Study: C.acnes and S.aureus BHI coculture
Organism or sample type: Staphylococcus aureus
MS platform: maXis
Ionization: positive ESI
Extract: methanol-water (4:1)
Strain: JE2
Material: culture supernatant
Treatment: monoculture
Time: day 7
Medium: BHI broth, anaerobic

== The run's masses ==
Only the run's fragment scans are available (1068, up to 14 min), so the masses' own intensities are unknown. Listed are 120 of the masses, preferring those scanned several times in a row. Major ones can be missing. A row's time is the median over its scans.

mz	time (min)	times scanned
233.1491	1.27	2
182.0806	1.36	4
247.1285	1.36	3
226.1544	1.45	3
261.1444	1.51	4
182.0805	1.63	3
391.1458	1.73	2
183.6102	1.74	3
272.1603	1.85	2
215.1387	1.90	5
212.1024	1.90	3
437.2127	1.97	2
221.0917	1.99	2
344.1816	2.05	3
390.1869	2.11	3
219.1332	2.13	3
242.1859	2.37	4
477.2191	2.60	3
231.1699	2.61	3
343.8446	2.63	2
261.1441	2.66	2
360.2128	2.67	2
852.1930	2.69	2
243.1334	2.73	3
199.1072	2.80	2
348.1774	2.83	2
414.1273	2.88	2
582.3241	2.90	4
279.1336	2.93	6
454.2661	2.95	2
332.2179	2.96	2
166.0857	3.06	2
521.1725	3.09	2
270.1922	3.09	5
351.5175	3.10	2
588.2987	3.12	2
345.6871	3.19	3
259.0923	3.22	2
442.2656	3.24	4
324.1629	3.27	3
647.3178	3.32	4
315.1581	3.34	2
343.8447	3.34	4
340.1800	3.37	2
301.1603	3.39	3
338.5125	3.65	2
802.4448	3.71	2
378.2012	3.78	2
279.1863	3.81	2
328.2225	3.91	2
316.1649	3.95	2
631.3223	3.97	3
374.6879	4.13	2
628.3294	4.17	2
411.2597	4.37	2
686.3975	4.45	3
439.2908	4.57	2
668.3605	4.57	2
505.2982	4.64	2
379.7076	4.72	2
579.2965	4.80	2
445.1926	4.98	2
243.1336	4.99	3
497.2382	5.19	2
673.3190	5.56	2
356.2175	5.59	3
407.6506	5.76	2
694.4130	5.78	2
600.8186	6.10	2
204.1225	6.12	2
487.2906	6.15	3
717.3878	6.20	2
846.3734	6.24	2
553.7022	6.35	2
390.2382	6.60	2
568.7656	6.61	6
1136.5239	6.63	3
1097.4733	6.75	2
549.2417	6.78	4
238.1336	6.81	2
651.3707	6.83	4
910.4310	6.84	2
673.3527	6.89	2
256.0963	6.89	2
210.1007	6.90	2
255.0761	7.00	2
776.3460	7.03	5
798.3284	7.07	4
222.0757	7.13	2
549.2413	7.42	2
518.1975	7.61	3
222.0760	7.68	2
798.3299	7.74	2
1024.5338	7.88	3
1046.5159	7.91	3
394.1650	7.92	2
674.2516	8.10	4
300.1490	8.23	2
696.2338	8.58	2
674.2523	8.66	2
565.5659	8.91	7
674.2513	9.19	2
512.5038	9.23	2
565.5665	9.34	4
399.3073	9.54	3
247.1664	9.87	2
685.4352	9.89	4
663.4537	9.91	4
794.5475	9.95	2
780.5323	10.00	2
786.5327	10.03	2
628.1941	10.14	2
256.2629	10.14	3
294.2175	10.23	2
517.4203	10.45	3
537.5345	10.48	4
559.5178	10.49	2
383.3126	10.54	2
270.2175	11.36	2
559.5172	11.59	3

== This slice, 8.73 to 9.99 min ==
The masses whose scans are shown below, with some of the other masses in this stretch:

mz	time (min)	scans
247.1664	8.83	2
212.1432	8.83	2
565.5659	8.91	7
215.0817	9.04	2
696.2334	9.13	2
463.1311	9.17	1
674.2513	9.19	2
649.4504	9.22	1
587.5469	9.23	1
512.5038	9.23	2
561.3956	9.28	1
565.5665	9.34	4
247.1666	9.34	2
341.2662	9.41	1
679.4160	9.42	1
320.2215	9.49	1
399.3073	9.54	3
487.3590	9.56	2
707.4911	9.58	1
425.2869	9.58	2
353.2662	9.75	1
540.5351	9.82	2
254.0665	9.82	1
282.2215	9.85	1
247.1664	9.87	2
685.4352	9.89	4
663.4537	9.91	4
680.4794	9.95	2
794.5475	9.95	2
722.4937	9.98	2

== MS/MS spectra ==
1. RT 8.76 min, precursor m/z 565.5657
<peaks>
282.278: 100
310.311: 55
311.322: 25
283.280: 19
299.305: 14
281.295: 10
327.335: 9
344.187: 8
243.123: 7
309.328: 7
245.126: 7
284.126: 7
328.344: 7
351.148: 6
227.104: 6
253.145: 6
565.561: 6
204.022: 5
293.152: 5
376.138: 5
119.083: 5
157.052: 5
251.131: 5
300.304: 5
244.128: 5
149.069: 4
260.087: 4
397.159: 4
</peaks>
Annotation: Tentative composition C36H73N2O2+.
Assigned peaks:
282.278 C18H36NO+
299.305 C18H39N2O+
327.335 C20H43N2O+
565.561 C36H73N2O2+ (precursor)
Structure candidates for C36H72N2O2 [M+H]+, most likely first:
19% N-[2-(hexadecanoylamino)ethyl]octadecanamide, CCCCCCCCCCCCCCCCCC(=O)NCCNC(=O)CCCCCCCCCCCCCCC
10% N-[4-(hexadecanoylamino)butyl]hexadecanamide, CCCCCCCCCCCCCCCC(=O)NCCCCNC(=O)CCCCCCCCCCCCCCC
71% none of these

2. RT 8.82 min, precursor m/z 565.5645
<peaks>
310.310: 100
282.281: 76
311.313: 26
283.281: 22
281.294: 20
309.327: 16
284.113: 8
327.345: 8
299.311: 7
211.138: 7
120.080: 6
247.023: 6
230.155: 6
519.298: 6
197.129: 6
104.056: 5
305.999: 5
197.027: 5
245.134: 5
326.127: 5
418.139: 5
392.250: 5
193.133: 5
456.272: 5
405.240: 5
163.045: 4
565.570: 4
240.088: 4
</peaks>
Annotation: Composition C36H73N2O2+; not identified further. A better scan would help confirm this.

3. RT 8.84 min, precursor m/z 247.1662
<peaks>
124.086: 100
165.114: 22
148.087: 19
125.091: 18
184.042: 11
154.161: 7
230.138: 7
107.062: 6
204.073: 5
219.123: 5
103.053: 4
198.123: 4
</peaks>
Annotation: Tentative composition C12H19N6+. Another ion of the same compound would help confirm this.
Assigned peaks:
103.053 C8H7+ loss of C4H12N6
124.086 C6H10N3+ loss of C6H9N3
148.087 C8H10N3+ loss of C4H9N3
165.114 C8H13N4+ loss of C4H6N2
230.138 C12H16N5+ loss of NH3

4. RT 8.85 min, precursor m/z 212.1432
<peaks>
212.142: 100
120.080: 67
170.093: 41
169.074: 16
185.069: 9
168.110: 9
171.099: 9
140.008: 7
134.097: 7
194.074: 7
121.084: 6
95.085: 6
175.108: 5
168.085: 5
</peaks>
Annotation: Composition C15H18N+; not identified further. A better scan would help confirm this.

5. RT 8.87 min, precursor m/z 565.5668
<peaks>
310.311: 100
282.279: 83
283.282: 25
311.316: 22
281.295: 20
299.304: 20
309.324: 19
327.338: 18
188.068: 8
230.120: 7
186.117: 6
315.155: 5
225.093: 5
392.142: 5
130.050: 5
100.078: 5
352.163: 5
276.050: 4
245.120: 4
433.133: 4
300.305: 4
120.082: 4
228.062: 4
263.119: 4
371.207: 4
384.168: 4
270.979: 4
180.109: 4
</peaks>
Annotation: Tentative composition C36H73N2O2+.

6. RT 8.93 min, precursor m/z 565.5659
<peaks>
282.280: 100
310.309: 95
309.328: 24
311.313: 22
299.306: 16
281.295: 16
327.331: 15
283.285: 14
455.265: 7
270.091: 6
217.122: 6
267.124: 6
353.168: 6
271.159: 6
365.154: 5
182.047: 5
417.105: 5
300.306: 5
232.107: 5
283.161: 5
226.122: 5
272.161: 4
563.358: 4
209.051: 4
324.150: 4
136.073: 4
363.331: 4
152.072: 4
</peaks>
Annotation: Composition C36H73N2O2+; not identified further. A better scan would help confirm this.

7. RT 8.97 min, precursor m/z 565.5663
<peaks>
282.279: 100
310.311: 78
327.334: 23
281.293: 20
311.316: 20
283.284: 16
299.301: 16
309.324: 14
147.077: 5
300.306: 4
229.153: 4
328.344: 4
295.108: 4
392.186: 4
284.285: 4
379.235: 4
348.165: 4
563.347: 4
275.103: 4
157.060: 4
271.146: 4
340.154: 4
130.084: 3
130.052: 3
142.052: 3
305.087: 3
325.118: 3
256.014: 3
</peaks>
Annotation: Composition C36H73N2O2+; not identified further. A better scan would help confirm this.

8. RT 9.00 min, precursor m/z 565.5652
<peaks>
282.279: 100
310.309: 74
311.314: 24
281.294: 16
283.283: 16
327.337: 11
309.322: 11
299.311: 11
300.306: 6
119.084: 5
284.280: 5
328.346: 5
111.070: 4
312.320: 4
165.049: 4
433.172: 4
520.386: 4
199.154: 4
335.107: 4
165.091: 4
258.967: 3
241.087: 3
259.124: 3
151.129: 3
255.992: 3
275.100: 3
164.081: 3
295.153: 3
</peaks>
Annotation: Likely N-[2-(hexadecanoylamino)ethyl]octadecanamide, CCCCCCCCCCCCCCCCCC(=O)NCCNC(=O)CCCCCCCCCCCCCCC or a close isomer (C36H72N2O2, [M+H]+). Likely class: Fatty Acyls. A better scan would help confirm this.
Assigned peaks:
281.294 C18H37N2+
282.279 C18H36NO+
310.309 C20H40NO+
327.337 C20H43N2O+

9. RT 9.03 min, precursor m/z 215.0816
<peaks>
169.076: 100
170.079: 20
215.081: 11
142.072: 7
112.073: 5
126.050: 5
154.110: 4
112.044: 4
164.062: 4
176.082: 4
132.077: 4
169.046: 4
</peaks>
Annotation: C12H11N2O2+; most likely C12H10N2O2 as [M+H]+. No structure assigned. A better scan would help confirm this.
Assigned peaks:
169.076 C11H9N2+ loss of CH2O2
215.081 C12H11N2O2+ (precursor)

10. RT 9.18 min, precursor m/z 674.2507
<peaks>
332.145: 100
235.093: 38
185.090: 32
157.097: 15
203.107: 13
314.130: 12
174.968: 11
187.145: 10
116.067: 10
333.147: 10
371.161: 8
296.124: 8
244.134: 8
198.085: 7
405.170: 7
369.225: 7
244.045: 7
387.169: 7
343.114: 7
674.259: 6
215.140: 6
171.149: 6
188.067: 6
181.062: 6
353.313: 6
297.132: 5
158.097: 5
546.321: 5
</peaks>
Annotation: Small ions: 171.149 C9H19N2O+, 157.097 C7H13N2O2+. No confident formula. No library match.

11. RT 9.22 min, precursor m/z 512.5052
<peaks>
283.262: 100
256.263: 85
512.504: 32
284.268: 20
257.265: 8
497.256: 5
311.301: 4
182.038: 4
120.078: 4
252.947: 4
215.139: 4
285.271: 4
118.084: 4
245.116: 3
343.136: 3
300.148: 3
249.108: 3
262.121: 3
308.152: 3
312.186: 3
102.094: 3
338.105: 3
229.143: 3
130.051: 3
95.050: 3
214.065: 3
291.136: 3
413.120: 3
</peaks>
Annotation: Tentative composition C32H66NO3+. A better scan would help confirm this.
Assigned peaks:
256.263 C16H34NO+
283.262 C18H35O2+
512.504 C32H66NO3+ (precursor)

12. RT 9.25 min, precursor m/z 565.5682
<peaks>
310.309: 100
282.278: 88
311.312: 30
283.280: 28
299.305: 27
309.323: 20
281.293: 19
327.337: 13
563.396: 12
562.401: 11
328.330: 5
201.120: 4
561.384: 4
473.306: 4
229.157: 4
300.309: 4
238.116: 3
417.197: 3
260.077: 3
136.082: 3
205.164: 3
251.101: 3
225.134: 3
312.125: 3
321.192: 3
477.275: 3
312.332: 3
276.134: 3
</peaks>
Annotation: Likely N-[2-(hexadecanoylamino)ethyl]octadecanamide, CCCCCCCCCCCCCCCCCC(=O)NCCNC(=O)CCCCCCCCCCCCCCC or a close isomer (C36H72N2O2, [M+H]+). Likely class: Fatty Acyls. A better scan would help confirm this.
Assigned peaks:
281.293 C18H37N2+
282.278 C18H36NO+
299.305 C18H39N2O+
310.309 C20H40NO+
327.337 C20H43N2O+

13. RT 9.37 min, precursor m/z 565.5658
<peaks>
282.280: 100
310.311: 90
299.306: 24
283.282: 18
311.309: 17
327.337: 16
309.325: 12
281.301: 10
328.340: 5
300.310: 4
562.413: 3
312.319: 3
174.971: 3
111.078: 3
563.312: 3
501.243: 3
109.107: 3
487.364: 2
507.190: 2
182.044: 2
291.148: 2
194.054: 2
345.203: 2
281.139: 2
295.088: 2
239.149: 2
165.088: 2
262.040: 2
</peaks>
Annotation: Composition C36H73N2O2+; not identified further. A better scan would help confirm this.

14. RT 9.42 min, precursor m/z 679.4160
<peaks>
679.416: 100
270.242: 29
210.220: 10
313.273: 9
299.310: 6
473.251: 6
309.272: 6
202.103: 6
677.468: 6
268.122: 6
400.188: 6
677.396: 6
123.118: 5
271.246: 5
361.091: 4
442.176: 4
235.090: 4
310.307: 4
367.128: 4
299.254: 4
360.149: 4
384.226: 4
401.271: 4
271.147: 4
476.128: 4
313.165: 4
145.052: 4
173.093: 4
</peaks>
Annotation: Tentative composition C39H60NaO8+. Another ion of the same compound would help confirm this.

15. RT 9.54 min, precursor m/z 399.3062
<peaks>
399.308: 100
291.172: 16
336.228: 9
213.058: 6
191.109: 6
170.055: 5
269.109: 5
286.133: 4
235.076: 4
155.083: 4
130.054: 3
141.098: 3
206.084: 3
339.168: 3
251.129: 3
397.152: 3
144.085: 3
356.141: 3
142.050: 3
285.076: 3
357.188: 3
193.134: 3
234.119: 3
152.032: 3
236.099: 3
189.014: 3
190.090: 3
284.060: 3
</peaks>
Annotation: Tentative composition C21H44NaO5+. Another ion of the same compound would help confirm this.

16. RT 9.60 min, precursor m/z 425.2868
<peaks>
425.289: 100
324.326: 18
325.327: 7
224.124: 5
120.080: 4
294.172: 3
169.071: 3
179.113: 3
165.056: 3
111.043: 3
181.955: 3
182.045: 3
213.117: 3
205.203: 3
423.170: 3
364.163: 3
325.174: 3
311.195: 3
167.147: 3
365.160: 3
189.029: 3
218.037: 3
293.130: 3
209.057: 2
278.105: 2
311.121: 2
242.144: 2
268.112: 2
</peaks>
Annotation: Small ions: 120.080 C8H10N+. Commonly read as 120.080 (phenylalanine immonium), though other structures fit. No confident formula. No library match.

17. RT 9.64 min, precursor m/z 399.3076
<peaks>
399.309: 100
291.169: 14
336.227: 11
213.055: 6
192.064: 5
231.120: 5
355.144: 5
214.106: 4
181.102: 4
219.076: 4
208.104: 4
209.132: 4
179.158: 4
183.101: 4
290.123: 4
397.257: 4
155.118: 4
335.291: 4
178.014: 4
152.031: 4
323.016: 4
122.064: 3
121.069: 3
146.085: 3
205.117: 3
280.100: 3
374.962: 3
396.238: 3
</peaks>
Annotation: Losses from the precursor: CH2O2 + H2O to 335.291. No confident formula. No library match.

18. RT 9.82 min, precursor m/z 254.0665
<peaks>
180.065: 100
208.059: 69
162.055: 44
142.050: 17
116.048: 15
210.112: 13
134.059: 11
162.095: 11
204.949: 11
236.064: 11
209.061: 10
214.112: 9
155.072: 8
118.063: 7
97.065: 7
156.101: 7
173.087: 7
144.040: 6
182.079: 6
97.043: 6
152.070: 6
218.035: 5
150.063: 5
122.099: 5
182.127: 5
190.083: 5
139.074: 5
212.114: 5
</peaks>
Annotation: Losses from the precursor: C2H2O3 to 180.065. Formula candidates: C11H12NO6+, score 0.53. Top candidate: [M+H]+ of C11H11NO6. Assuming C11H12NO6+: fragments: 208.059 C10H10NO4+, 180.065 C9H10NO3+, 162.055 C9H8NO2+, 152.070 C8H10NO2+, 134.059 C8H8NO+, 97.065 C6H9O+. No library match.

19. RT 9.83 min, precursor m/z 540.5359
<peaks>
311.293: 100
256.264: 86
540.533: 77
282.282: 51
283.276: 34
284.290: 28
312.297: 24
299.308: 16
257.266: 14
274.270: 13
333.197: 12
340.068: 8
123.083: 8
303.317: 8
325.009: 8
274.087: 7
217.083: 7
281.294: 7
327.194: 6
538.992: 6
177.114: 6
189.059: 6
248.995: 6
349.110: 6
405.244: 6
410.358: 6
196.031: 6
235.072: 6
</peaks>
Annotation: Tentative composition C34H70NO3+. A better scan would help confirm this.

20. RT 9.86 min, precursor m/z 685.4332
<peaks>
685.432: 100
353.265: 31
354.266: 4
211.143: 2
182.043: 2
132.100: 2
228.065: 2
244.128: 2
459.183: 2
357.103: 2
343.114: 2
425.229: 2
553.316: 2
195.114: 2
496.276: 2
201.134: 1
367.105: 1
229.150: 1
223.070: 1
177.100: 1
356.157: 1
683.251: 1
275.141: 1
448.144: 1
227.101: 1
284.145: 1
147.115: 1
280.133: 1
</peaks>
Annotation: Composition C42H63NaO4P+; not identified further. Another ion of the same compound would help confirm this.

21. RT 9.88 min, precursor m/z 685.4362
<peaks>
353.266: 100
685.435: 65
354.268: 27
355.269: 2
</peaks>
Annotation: Composition C42H63NaO4P+; not identified further. Another ion of the same compound would help confirm this.

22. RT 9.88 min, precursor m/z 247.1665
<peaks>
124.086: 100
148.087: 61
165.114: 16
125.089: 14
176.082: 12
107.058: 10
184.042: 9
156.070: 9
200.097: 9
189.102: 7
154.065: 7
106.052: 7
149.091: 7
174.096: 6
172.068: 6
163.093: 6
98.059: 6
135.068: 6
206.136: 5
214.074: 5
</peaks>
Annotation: Composition C12H19N6+; not identified further. A better scan would help confirm this.

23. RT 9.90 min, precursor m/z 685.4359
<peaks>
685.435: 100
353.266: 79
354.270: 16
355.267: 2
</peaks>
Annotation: Tentative composition C42H63NaO4P+. Another ion of the same compound would help confirm this.

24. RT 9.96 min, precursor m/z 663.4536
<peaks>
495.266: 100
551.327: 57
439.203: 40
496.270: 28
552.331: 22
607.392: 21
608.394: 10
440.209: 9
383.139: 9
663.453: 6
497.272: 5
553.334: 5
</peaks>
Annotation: [M+H]+ of Tris(2,4-di-tert-butylphenyl)phosphate (C42H63O4P); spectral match. CC(C)(C)c1ccc(OP(=O)(Oc2ccc(C(C)(C)C)cc2C(C)(C)C)Oc2ccc(C(C)(C)C)cc2C(C)(C)C)c(C(C)(C)C)c1. (Organic phosphoric acids and derivatives).
Assigned peaks:
383.139 C22H24O4P+
551.327 C34H48O4P+ loss of C8H16
663.453 C42H64O4P+ (precursor)

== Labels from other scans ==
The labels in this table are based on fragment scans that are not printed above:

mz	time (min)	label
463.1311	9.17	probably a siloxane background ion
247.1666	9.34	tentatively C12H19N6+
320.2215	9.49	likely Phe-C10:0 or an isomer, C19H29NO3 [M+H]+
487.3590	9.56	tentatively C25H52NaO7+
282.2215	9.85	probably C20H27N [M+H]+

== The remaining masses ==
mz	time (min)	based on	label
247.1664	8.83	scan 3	tentatively C12H19N6+
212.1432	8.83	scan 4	probably C15H18N+
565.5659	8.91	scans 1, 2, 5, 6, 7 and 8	likely N-[2-(hexadecanoylamino)ethyl]octadecanamide or an isomer, C36H72N2O2 [M+H]+, usually a lab contaminant
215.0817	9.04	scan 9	probably C12H10N2O2 [M+H]+
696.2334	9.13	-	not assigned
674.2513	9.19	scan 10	not assigned
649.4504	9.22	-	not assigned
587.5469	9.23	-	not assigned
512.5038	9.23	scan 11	tentatively C32H66NO3+
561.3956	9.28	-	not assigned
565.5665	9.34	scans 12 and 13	likely N-[2-(hexadecanoylamino)ethyl]octadecanamide or an isomer, C36H72N2O2 [M+H]+, usually a lab contaminant
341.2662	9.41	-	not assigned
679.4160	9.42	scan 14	tentatively C39H60NaO8+
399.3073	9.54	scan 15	tentatively C21H44NaO5+
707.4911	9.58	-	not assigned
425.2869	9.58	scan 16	not assigned
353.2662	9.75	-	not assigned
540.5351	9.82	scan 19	tentatively C34H70NO3+
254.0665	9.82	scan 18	not assigned
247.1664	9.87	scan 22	probably C12H19N6+
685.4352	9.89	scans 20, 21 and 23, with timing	probably [M+Na]+ of the molecule that gives 663.4537 (putatively Tris(2,4-di-tert-butylphenyl)phosphate), usually a lab contaminant
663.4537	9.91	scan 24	putatively Tris(2,4-di-tert-butylphenyl)phosphate, C42H63O4P [M+H]+, usually a lab contaminant
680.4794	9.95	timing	probably [M+NH4]+ of the molecule that gives 663.4537 (putatively Tris(2,4-di-tert-butylphenyl)phosphate), usually a lab contaminant
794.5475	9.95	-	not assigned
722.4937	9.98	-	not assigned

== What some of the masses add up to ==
- At 9.91 min, 3 masses probably come from one molecule, putatively Tris(2,4-di-tert-butylphenyl)phosphate (C42H63O4P), usually a lab contaminant: 663.4537 [M+H]+, 685.4352 [M+Na]+ and 680.4794 [M+NH4]+.